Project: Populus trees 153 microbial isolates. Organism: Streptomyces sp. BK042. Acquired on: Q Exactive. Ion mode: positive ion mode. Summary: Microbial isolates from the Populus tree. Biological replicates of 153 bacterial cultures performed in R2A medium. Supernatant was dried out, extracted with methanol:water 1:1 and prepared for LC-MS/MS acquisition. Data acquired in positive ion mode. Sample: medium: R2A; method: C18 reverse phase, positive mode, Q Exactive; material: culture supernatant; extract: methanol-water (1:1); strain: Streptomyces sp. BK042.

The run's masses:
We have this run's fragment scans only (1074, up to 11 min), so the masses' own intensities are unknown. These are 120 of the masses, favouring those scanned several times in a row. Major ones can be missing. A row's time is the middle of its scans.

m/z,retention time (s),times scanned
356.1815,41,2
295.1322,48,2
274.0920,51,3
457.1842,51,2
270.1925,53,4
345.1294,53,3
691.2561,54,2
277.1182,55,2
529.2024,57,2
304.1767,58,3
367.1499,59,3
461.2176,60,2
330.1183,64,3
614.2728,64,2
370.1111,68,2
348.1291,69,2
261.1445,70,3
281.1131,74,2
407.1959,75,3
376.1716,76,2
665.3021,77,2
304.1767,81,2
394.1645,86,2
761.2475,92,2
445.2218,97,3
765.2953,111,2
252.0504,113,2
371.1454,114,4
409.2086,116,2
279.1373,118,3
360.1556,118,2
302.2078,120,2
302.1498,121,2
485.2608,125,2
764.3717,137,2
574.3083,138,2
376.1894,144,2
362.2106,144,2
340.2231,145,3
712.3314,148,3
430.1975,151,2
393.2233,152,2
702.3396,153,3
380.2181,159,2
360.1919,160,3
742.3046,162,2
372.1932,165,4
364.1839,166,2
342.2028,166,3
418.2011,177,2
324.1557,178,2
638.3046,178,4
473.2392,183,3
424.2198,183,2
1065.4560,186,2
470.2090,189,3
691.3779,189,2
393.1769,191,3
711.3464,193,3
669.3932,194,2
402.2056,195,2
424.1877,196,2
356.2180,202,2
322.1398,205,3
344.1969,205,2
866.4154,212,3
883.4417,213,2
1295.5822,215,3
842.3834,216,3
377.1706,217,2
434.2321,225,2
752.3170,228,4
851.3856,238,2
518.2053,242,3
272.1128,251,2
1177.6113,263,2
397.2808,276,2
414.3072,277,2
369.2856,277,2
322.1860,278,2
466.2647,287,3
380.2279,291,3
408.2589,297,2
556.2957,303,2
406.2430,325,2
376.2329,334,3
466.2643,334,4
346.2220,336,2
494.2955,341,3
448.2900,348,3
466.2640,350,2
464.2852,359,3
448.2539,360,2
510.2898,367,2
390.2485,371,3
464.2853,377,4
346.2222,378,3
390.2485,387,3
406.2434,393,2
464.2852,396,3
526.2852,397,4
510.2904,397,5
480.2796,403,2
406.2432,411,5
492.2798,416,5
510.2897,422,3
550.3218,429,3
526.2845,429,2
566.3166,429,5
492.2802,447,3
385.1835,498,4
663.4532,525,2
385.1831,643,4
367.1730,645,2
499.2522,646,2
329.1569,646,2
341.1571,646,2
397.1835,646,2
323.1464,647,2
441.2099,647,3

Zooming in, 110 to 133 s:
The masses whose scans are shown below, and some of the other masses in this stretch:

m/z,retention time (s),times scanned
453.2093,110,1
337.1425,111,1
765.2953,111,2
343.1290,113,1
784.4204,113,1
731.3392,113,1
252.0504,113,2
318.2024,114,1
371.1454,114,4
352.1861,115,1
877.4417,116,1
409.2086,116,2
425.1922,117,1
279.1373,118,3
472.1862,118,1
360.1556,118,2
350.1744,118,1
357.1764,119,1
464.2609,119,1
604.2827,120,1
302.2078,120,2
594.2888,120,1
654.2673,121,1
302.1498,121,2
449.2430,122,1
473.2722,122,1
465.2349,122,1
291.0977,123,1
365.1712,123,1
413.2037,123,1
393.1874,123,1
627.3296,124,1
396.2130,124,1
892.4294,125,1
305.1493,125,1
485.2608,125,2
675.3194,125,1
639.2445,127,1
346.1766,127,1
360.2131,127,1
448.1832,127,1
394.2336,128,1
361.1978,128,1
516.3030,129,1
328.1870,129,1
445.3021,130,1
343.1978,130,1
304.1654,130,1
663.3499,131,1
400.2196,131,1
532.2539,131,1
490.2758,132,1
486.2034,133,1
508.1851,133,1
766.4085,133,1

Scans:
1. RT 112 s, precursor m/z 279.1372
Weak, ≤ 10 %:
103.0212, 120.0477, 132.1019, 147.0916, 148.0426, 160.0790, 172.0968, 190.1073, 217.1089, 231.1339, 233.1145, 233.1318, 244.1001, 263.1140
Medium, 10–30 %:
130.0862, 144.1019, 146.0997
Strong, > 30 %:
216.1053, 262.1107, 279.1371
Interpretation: Ion C11H23N2O4S+, likely [M+H]+ of C11H22N2O4S; structure open.
Peak assignments: 103.0212 = C4H7OS+; 120.0477 = C4H10NOS+; 130.0862 = C6H12NO2+; 132.1019 = C6H14NO2+; 144.1019 = C7H14NO2+; 146.0997 = C7H16NS+; 147.0916 = C9H11N2+; 172.0968 = C8H14NO3+; 190.1073 = C8H16NO4+ (C3H7NS lost); 216.1053 = C10H18NO2S+ (CH5NO2 lost); 233.1318 = C10H21N2O2S+ (CH2O2 lost); 262.1107 = C11H20NO4S+ (NH3 lost); 279.1371 = C11H23N2O4S+ (precursor)

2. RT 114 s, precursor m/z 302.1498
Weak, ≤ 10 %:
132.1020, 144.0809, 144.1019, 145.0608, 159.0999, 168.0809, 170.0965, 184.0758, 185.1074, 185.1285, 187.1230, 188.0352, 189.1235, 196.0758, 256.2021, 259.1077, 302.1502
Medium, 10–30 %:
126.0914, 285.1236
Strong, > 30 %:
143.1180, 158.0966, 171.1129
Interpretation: Ion C16H20N3O3+, likely [M+H]+ of C16H19N3O3; structure open.
Candidates for C16H19N3O3 [M+H]+, with the chance of each: CC(NC(=O)C1Cc2c([nH]c3ccccc23)C(C)N1)C(=O)O (in silico), p=0.16; not listed, p=0.84
Peak assignments: 126.0914 = C7H12NO+; 132.1020 = C6H14NO2+; 143.1180 = C7H15N2O+; 145.0608 = C5H9N2O3+; 158.0966 = C11H12N+; 168.0809 = C12H10N+; 170.0965 = C12H12N+; 171.1129 = C8H15N2O2+; 184.0758 = C12H10NO+; 185.1074 = C12H13N2+; 188.0352 = C10H6NO3+; 196.0758 = C13H10NO+; 285.1236 = C16H17N2O3+ (NH3 lost); 302.1502 = C16H20N3O3+ (precursor)

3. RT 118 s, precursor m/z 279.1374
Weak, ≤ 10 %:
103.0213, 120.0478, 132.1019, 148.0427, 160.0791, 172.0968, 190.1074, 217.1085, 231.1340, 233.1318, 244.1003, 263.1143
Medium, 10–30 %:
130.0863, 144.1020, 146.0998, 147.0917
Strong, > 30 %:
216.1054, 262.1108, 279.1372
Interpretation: Ion formula C11H23N2O4S+; adduct and structure open.
Peak assignments: 103.0213 = C4H7OS+; 120.0478 = C4H10NOS+; 130.0863 = C6H12NO2+; 132.1019 = C6H14NO2+; 144.1020 = C7H14NO2+; 146.0998 = C7H16NS+; 147.0917 = C9H11N2+; 172.0968 = C8H14NO3+; 190.1074 = C8H16NO4+ (C3H7NS lost); 216.1054 = C10H18NO2S+ (CH5NO2 lost); 233.1318 = C10H21N2O2S+ (CH2O2 lost); 262.1108 = C11H20NO4S+ (NH3 lost); 279.1372 = C11H23N2O4S+ (precursor)

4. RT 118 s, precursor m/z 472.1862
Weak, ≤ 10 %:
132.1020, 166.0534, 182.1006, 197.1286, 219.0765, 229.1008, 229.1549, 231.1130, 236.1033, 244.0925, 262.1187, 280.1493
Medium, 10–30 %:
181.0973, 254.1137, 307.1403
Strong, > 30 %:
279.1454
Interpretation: No formula scored well. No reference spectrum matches.

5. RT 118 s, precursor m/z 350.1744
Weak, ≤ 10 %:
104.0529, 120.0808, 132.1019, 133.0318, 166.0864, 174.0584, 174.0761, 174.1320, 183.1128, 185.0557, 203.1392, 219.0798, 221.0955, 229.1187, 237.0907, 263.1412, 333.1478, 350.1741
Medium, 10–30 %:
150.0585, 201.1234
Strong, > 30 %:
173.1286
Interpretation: Ion C14H28N3O5S+, likely [M+H]+ of C14H27N3O5S; structure open. Likely class: Carboxylic acids and derivatives.
Peak assignments: 104.0529 = C4H10NS+; 120.0808 = C8H10N+; 132.1019 = C6H14NO2+; 133.0318 = C5H9O2S+; 150.0585 = C5H12NO2S+; 173.1286 = C8H17N2O2+; 174.0761 = C7H12NO4+; 201.1234 = C9H17N2O3+; 219.0798 = C8H15N2O3S+; 221.0955 = C8H17N2O3S+; 333.1478 = C14H25N2O5S+ (NH3 lost); 350.1741 = C14H28N3O5S+ (precursor)

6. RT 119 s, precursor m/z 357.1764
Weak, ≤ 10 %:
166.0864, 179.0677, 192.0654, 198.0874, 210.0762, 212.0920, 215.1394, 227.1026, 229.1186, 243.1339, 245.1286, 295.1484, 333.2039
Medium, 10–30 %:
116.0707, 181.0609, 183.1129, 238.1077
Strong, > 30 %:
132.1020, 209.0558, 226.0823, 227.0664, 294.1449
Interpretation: Ion C15H25N4O6+, likely [M+H]+ of C15H24N4O6; structure open.
Peak assignments: 116.0707 = C5H10NO2+; 132.1020 = C6H14NO2+; 166.0864 = C9H12NO2+; 181.0609 = C8H9N2O3+; 183.1129 = C9H15N2O2+; 192.0654 = C10H10NO3+; 198.0874 = C8H12N3O3+; 209.0558 = C9H9N2O4+; 210.0762 = C10H12NO4+; 212.0920 = C10H14NO4+; 215.1394 = C10H19N2O3+; 226.0823 = C9H12N3O4+; 227.0664 = C9H11N2O5+; 227.1026 = C10H15N2O4+; 229.1186 = C10H17N2O4+; 238.1077 = C12H16NO4+; 243.1339 = C11H19N2O4+; 245.1286 = C14H17N2O2+; 294.1449 = C14H20N3O4+ (CH5NO2 lost)

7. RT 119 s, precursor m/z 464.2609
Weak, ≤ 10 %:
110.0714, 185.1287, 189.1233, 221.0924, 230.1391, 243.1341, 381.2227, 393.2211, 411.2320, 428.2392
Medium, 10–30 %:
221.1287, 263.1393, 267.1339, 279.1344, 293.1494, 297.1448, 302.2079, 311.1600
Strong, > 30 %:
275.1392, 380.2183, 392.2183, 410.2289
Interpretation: Neutral losses: 3 H2O to 410.2289, C6H10O5 to 302.2079. Small ions: 110.0714 C5H8N3+. No formula scored well. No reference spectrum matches.

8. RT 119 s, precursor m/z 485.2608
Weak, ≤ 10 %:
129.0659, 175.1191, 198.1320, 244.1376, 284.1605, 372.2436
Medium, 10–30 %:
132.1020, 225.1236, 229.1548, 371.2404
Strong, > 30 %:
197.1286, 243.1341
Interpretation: Ion formula C22H37N4O8+; adduct and structure open.
Peak assignments: 129.0659 = C5H9N2O2+; 132.1020 = C6H14NO2+; 197.1286 = C10H17N2O2+; 225.1236 = C11H17N2O3+; 229.1548 = C11H21N2O3+; 243.1341 = C11H19N2O4+; 284.1605 = C13H22N3O4+

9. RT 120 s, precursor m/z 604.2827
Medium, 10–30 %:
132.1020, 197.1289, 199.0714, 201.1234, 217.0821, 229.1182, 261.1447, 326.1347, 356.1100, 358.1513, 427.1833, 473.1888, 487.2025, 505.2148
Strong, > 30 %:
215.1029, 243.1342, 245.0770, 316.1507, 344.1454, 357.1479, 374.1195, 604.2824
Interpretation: Ion C25H42N5O12+, likely [M+H]+ of C25H41N5O12; structure open. Likely class: Carboxylic acids and derivatives.
Peak assignments: 132.1020 = C6H14NO2+; 197.1289 = C10H17N2O2+; 199.0714 = C8H11N2O4+; 201.1234 = C9H17N2O3+; 215.1029 = C9H15N2O4+; 217.0821 = C8H13N2O5+; 229.1182 = C10H17N2O4+; 243.1342 = C11H19N2O4+; 245.0770 = C9H13N2O6+; 261.1447 = C11H21N2O5+; 316.1507 = C13H22N3O6+; 326.1347 = C14H20N3O6+; 344.1454 = C14H22N3O7+; 356.1100 = C14H18N3O8+; 374.1195 = C14H20N3O9+; 427.1833 = C18H27N4O8+; 473.1888 = C19H29N4O10+; 487.2025 = C20H31N4O10+; 505.2148 = C20H33N4O11+ (C5H9NO lost); 604.2824 = C25H42N5O12+ (precursor)

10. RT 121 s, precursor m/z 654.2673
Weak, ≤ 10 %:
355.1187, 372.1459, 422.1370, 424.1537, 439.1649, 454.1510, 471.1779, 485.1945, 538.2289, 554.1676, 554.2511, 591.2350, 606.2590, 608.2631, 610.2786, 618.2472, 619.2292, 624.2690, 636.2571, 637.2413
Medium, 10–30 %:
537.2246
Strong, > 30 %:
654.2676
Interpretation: Neutral losses: NH3 to 637.2413, H2O to 636.2571, H2O + NH3 to 619.2292, CH2O2 to 608.2631. Ranked ion formulas (unconfirmed): C33H40N3O11+ 0.26; C34H44N3O6S2+ 0.12. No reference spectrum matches.

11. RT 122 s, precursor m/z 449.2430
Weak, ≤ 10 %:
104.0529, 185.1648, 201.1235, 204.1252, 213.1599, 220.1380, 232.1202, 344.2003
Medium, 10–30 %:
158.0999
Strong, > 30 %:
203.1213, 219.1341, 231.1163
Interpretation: Ion C19H37N4O6S+, likely [M+H]+ of C19H36N4O6S; structure open.
Peak assignments: 104.0529 = C4H10NS+; 158.0999 = C8H16NS+; 201.1235 = C9H17N2O3+; 203.1213 = C9H19N2OS+; 219.1341 = C9H19N2O4+; 344.2003 = C16H30N3O3S+

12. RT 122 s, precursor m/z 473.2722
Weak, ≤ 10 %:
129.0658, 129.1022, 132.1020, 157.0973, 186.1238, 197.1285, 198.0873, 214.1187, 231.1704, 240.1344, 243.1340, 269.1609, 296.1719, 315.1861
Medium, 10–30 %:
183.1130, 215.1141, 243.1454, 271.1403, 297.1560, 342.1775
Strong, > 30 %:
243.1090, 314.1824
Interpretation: Ion C20H37N6O7+, likely [M+H]+ of C20H36N6O7; structure open.
Peak assignments: 129.1022 = C6H13N2O+; 132.1020 = C6H14NO2+; 157.0973 = C7H13N2O2+; 183.1130 = C9H15N2O2+; 186.1238 = C8H16N3O2+; 197.1285 = C10H17N2O2+; 214.1187 = C9H16N3O3+; 215.1141 = C8H15N4O3+; 231.1704 = C11H23N2O3+; 240.1344 = C11H18N3O3+; 243.1090 = C9H15N4O4+; 243.1340 = C11H19N2O4+; 243.1454 = C10H19N4O3+; 269.1609 = C12H21N4O3+; 271.1403 = C11H19N4O4+; 296.1719 = C13H22N5O3+; 297.1560 = C13H21N4O4+; 314.1824 = C13H24N5O4+; 342.1775 = C14H24N5O5+

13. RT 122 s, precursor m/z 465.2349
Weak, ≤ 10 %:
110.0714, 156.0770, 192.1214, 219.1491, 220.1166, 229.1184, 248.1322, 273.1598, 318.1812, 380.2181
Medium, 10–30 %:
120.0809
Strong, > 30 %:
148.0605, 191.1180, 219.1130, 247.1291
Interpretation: Ion C22H33N4O7+, likely [M+H]+ of C22H32N4O7; structure open. Likely class: Polypeptides.
Candidates for C22H32N4O7 [M+H]+, with the chance of each: CC(N)C(=O)NC(Cc1ccccc1)C(=O)NC(C(=O)NC(CCC(=O)O)C(=O)O)C(C)C (in silico), p=0.12; not listed, p=0.88
Peak assignments: 120.0809 = C8H10N+; 148.0605 = C5H10NO4+; 191.1180 = C11H15N2O+; 219.1130 = C12H15N2O2+; 219.1491 = C13H19N2O+; 229.1184 = C10H17N2O4+; 247.1291 = C10H19N2O5+; 273.1598 = C16H21N2O2+; 318.1812 = C17H24N3O3+

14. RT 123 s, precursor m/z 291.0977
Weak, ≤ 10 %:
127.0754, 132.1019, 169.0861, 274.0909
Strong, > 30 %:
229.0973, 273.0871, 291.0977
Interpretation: Ion C14H15N2O5+, likely [M+H]+ of C14H14N2O5; structure open.
Peak assignments: 229.0973 = C13H13N2O2+ (CH2O3 lost); 273.0871 = C14H13N2O4+ (H2O lost); 291.0977 = C14H15N2O5+ (precursor)

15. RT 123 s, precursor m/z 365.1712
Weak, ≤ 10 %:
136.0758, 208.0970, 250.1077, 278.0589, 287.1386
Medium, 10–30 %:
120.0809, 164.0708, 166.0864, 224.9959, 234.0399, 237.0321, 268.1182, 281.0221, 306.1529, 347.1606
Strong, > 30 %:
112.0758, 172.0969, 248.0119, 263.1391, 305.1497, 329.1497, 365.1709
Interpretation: Ion formula probably C18H25N2O6+. This scan alone may not settle the call.
Peak assignments: 112.0758 = C6H10NO+; 120.0809 = C8H10N+; 136.0758 = C8H10NO+; 164.0708 = C9H10NO2+; 166.0864 = C9H12NO2+; 172.0969 = C8H14NO3+; 208.0970 = C11H14NO3+; 234.0399 = C11H8NO5+; 250.1077 = C13H16NO4+; 263.1391 = C14H19N2O3+; 268.1182 = C13H18NO5+ (C5H7NO lost); 287.1386 = C16H19N2O3+ (C2H6O3 lost); 305.1497 = C16H21N2O4+ (C2H4O2 lost); 329.1497 = C18H21N2O4+ (2 H2O lost); 347.1606 = C18H23N2O5+ (H2O lost); 365.1709 = C18H25N2O6+ (precursor)

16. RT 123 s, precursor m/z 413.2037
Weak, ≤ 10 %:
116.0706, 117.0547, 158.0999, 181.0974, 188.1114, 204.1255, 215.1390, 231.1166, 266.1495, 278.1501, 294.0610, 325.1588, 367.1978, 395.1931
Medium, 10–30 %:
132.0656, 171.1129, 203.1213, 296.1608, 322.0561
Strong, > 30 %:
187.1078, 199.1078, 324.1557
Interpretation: Ion C18H29N4O7+, likely [M+H]+ of C18H28N4O7; structure open.
Peak assignments: 116.0706 = C5H10NO2+; 117.0547 = C5H9O3+; 132.0656 = C5H10NO3+; 171.1129 = C8H15N2O2+; 181.0974 = C9H13N2O2+; 187.1078 = C8H15N2O3+; 199.1078 = C9H15N2O3+; 215.1390 = C10H19N2O3+; 278.1501 = C14H20N3O3+; 296.1608 = C14H22N3O4+; 324.1557 = C15H22N3O5+ (C3H7NO2 lost); 367.1978 = C17H27N4O5+ (CH2O2 lost); 395.1931 = C18H27N4O6+ (H2O lost)

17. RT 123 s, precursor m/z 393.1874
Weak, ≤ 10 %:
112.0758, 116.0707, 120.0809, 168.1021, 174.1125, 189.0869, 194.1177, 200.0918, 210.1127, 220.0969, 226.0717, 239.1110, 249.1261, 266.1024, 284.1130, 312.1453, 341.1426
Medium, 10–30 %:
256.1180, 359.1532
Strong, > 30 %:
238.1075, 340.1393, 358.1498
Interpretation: Neutral losses: H2O + NH3 to 358.1498. Small ions: 174.1125 C8H16NO3+. No formula scored well. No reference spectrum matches.

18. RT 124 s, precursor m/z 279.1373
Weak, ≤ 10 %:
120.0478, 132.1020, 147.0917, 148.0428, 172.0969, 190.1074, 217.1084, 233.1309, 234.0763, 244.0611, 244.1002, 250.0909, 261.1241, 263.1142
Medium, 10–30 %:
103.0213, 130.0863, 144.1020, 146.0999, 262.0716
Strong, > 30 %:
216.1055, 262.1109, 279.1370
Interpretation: Ion formula C11H23N2O4S+; adduct and structure open.
Peak assignments: 103.0213 = C4H7OS+; 120.0478 = C4H10NOS+; 130.0863 = C6H12NO2+; 132.1020 = C6H14NO2+; 144.1020 = C7H14NO2+; 146.0999 = C7H16NS+; 147.0917 = C9H11N2+; 172.0969 = C8H14NO3+; 190.1074 = C8H16NO4+ (C3H7NS lost); 216.1055 = C10H18NO2S+ (CH5NO2 lost); 262.1109 = C11H20NO4S+ (NH3 lost); 279.1370 = C11H23N2O4S+ (precursor)

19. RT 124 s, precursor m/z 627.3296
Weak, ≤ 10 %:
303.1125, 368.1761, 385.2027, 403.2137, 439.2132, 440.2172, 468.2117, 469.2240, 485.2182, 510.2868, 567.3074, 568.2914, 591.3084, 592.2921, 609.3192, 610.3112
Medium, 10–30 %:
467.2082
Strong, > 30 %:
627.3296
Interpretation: Neutral losses: H2O to 609.3192, H2O + NH3 to 592.2921. Ranked ion formulas (unconfirmed): C34H47N2O9+ 0.20. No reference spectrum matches.

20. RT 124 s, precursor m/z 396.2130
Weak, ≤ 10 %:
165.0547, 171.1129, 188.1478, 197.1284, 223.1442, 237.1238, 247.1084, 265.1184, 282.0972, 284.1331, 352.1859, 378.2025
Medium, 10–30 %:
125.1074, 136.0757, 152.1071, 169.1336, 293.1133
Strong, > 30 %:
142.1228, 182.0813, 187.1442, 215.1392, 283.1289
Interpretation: Ion formula probably C19H30N3O6+. Another ion of the same compound would help confirm this.
Peak assignments: 125.1074 = C7H13N2+; 136.0757 = C8H10NO+; 142.1228 = C8H16NO+; 152.1071 = C9H14NO+; 165.0547 = C9H9O3+; 169.1336 = C9H17N2O+; 171.1129 = C8H15N2O2+; 182.0813 = C9H12NO3+; 187.1442 = C9H19N2O2+; 197.1284 = C10H17N2O2+; 215.1392 = C10H19N2O3+; 223.1442 = C12H19N2O2+; 237.1238 = C12H17N2O3+; 247.1084 = C13H15N2O3+; 265.1184 = C13H17N2O4+; 282.0972 = C13H16NO6+; 283.1289 = C13H19N2O5+; 293.1133 = C14H17N2O5+; 352.1859 = C17H26N3O5+ (C2H4O lost); 378.2025 = C19H28N3O5+ (H2O lost)

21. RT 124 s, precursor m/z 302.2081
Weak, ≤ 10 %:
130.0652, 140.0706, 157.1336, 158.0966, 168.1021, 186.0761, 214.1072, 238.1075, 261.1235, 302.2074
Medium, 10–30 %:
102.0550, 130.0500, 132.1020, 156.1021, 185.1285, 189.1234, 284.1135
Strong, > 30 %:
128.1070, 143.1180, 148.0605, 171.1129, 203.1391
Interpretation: Ion formula probably C14H28N3O4+. This scan alone may not settle the call.
Candidates for C14H27N3O4 [M+H]+, with the chance of each: Val-Ala-Ile, CCC(C)C(NC(=O)C(C)NC(=O)C(N)C(C)C)C(=O)O, p=0.08; Val-Ala-Leu, CC(C)CC(NC(=O)C(C)NC(=O)C(N)C(C)C)C(=O)O, p=0.06; not listed, p=0.86
Peak assignments: 102.0550 = C4H8NO2+; 128.1070 = C7H14NO+; 130.0500 = C5H8NO3+; 130.0652 = C9H8N+; 132.1020 = C6H14NO2+; 140.0706 = C7H10NO2+; 143.1180 = C7H15N2O+; 148.0605 = C5H10NO4+; 156.1021 = C8H14NO2+; 157.1336 = C8H17N2O+; 158.0966 = C11H12N+; 168.1021 = C9H14NO2+; 171.1129 = C8H15N2O2+; 185.1285 = C9H17N2O2+; 186.0761 = C8H12NO4+; 189.1234 = C8H17N2O3+; 203.1391 = C9H19N2O3+ (C5H9NO lost); 214.1072 = C10H16NO4+ (C4H12N2 lost); 302.2074 = C14H28N3O4+ (precursor)

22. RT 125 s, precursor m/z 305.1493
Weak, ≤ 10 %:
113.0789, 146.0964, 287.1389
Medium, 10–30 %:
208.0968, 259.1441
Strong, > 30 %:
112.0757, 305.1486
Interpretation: Ion formula C16H21N2O4+; adduct and structure open. Likely class: Carboxylic acids and derivatives.
Peak assignments: 112.0757 = C6H10NO+; 208.0968 = C11H14NO3+ (C5H7NO lost); 259.1441 = C15H19N2O2+ (CH2O2 lost); 287.1389 = C16H19N2O3+ (H2O lost); 305.1486 = C16H21N2O4+ (precursor)

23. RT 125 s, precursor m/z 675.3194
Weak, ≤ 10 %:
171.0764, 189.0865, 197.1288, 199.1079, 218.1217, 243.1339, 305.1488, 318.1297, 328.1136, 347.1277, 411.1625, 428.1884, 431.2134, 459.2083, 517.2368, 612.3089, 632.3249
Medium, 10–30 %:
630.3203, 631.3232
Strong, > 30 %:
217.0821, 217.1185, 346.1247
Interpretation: Ion formula probably C28H47N6O13+.
Peak assignments: 171.0764 = C7H11N2O3+; 189.0865 = C7H13N2O4+; 197.1288 = C10H17N2O2+; 217.0821 = C8H13N2O5+; 217.1185 = C9H17N2O4+; 243.1339 = C11H19N2O4+; 318.1297 = C12H20N3O7+; 346.1247 = C13H20N3O8+; 428.1884 = C15H30N3O11+; 517.2368 = C18H37N4O13+; 630.3203 = C27H46N6O11+•

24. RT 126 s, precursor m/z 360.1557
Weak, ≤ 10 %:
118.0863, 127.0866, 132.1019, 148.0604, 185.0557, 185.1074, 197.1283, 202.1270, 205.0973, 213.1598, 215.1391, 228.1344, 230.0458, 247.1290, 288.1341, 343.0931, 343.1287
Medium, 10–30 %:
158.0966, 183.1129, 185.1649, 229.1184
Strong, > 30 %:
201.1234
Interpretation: Ion C18H22N3O5+, likely [M+H]+ of C18H21N3O5; structure open.
Peak assignments: 118.0863 = C5H12NO2+; 127.0866 = C6H11N2O+; 132.1019 = C6H14NO2+; 158.0966 = C11H12N+; 183.1129 = C9H15N2O2+; 197.1283 = C10H17N2O2+; 201.1234 = C9H17N2O3+; 205.0973 = C11H13N2O2+; 229.1184 = C10H17N2O4+; 230.0458 = C12H8NO4+; 288.1341 = C15H18N3O3+ (C3H4O2 lost); 343.1287 = C18H19N2O5+ (NH3 lost)

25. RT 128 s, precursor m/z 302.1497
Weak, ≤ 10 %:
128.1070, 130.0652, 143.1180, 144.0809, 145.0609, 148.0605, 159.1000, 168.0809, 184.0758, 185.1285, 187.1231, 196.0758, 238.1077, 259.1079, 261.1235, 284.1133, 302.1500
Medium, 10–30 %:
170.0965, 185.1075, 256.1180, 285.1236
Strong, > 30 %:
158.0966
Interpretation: Ion C16H20N3O3+, likely [M+H]+ of C16H19N3O3; structure open.
Candidates for C16H19N3O3 [M+H]+, with the chance of each: CC(NC(=O)C1Cc2c([nH]c3ccccc23)C(C)N1)C(=O)O (in silico), p=0.16; not listed, p=0.84
Peak assignments: 128.1070 = C7H14NO+; 130.0652 = C9H8N+; 143.1180 = C7H15N2O+; 144.0809 = C10H10N+; 145.0609 = C5H9N2O3+; 158.0966 = C11H12N+; 168.0809 = C12H10N+; 170.0965 = C12H12N+; 184.0758 = C12H10NO+; 185.1075 = C12H13N2+; 187.1231 = C12H15N2+; 196.0758 = C13H10NO+; 259.1079 = C14H15N2O3+ (C2H5N lost); 261.1235 = C14H17N2O3+ (C2H3N lost); 285.1236 = C16H17N2O3+ (NH3 lost); 302.1500 = C16H20N3O3+ (precursor)

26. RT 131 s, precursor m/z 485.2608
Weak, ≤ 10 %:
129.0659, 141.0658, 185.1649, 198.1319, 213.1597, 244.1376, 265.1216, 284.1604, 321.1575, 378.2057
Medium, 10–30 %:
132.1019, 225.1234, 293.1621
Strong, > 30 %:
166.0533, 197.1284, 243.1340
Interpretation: Ion formula C22H37N4O8+; adduct and structure open.
Peak assignments: 132.1019 = C6H14NO2+; 166.0533 = C11H6N2+•; 185.1649 = C10H21N2O+; 197.1284 = C10H17N2O2+; 213.1597 = C11H21N2O2+; 225.1234 = C11H17N2O3+; 243.1340 = C11H19N2O4+; 284.1604 = C13H22N3O4+

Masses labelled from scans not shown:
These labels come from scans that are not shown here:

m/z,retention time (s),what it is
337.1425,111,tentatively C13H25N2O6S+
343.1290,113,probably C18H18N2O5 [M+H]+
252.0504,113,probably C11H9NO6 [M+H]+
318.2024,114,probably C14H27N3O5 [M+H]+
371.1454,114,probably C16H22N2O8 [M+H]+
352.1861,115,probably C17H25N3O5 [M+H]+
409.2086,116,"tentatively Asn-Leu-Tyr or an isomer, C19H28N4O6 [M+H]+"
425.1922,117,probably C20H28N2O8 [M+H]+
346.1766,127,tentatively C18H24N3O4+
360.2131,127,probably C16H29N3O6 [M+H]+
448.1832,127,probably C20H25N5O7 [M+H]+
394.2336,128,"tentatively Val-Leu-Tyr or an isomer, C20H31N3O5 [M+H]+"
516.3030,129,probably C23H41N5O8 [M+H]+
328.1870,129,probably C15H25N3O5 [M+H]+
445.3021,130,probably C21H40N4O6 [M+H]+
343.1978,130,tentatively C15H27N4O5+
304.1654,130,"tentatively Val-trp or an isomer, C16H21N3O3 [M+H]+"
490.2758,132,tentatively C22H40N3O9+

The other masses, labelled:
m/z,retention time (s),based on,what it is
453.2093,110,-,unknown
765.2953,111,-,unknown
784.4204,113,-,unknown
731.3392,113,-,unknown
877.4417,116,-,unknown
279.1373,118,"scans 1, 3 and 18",probably C11H22N2O4S [M+H]+
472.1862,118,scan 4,unknown
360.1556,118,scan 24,probably C18H21N3O5 [M+H]+
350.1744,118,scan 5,probably C14H27N3O5S [M+H]+
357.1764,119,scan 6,probably C15H24N4O6 [M+H]+
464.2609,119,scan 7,unknown
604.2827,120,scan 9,probably C25H41N5O12 [M+H]+
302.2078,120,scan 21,tentatively C14H28N3O4+
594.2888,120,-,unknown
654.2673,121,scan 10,unknown
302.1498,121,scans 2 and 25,probably C16H19N3O3 [M+H]+
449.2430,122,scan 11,probably C19H36N4O6S [M+H]+
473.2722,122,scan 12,probably C20H36N6O7 [M+H]+
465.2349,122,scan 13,probably C22H32N4O7 [M+H]+
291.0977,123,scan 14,probably C14H14N2O5 [M+H]+
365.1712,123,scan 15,tentatively C18H25N2O6+
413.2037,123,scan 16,probably C18H28N4O7 [M+H]+
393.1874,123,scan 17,unknown
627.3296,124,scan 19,unknown
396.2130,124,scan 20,tentatively C19H30N3O6+
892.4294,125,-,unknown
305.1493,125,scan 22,C16H21N2O4+
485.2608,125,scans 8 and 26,C22H37N4O8+
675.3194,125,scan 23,tentatively C28H47N6O13+
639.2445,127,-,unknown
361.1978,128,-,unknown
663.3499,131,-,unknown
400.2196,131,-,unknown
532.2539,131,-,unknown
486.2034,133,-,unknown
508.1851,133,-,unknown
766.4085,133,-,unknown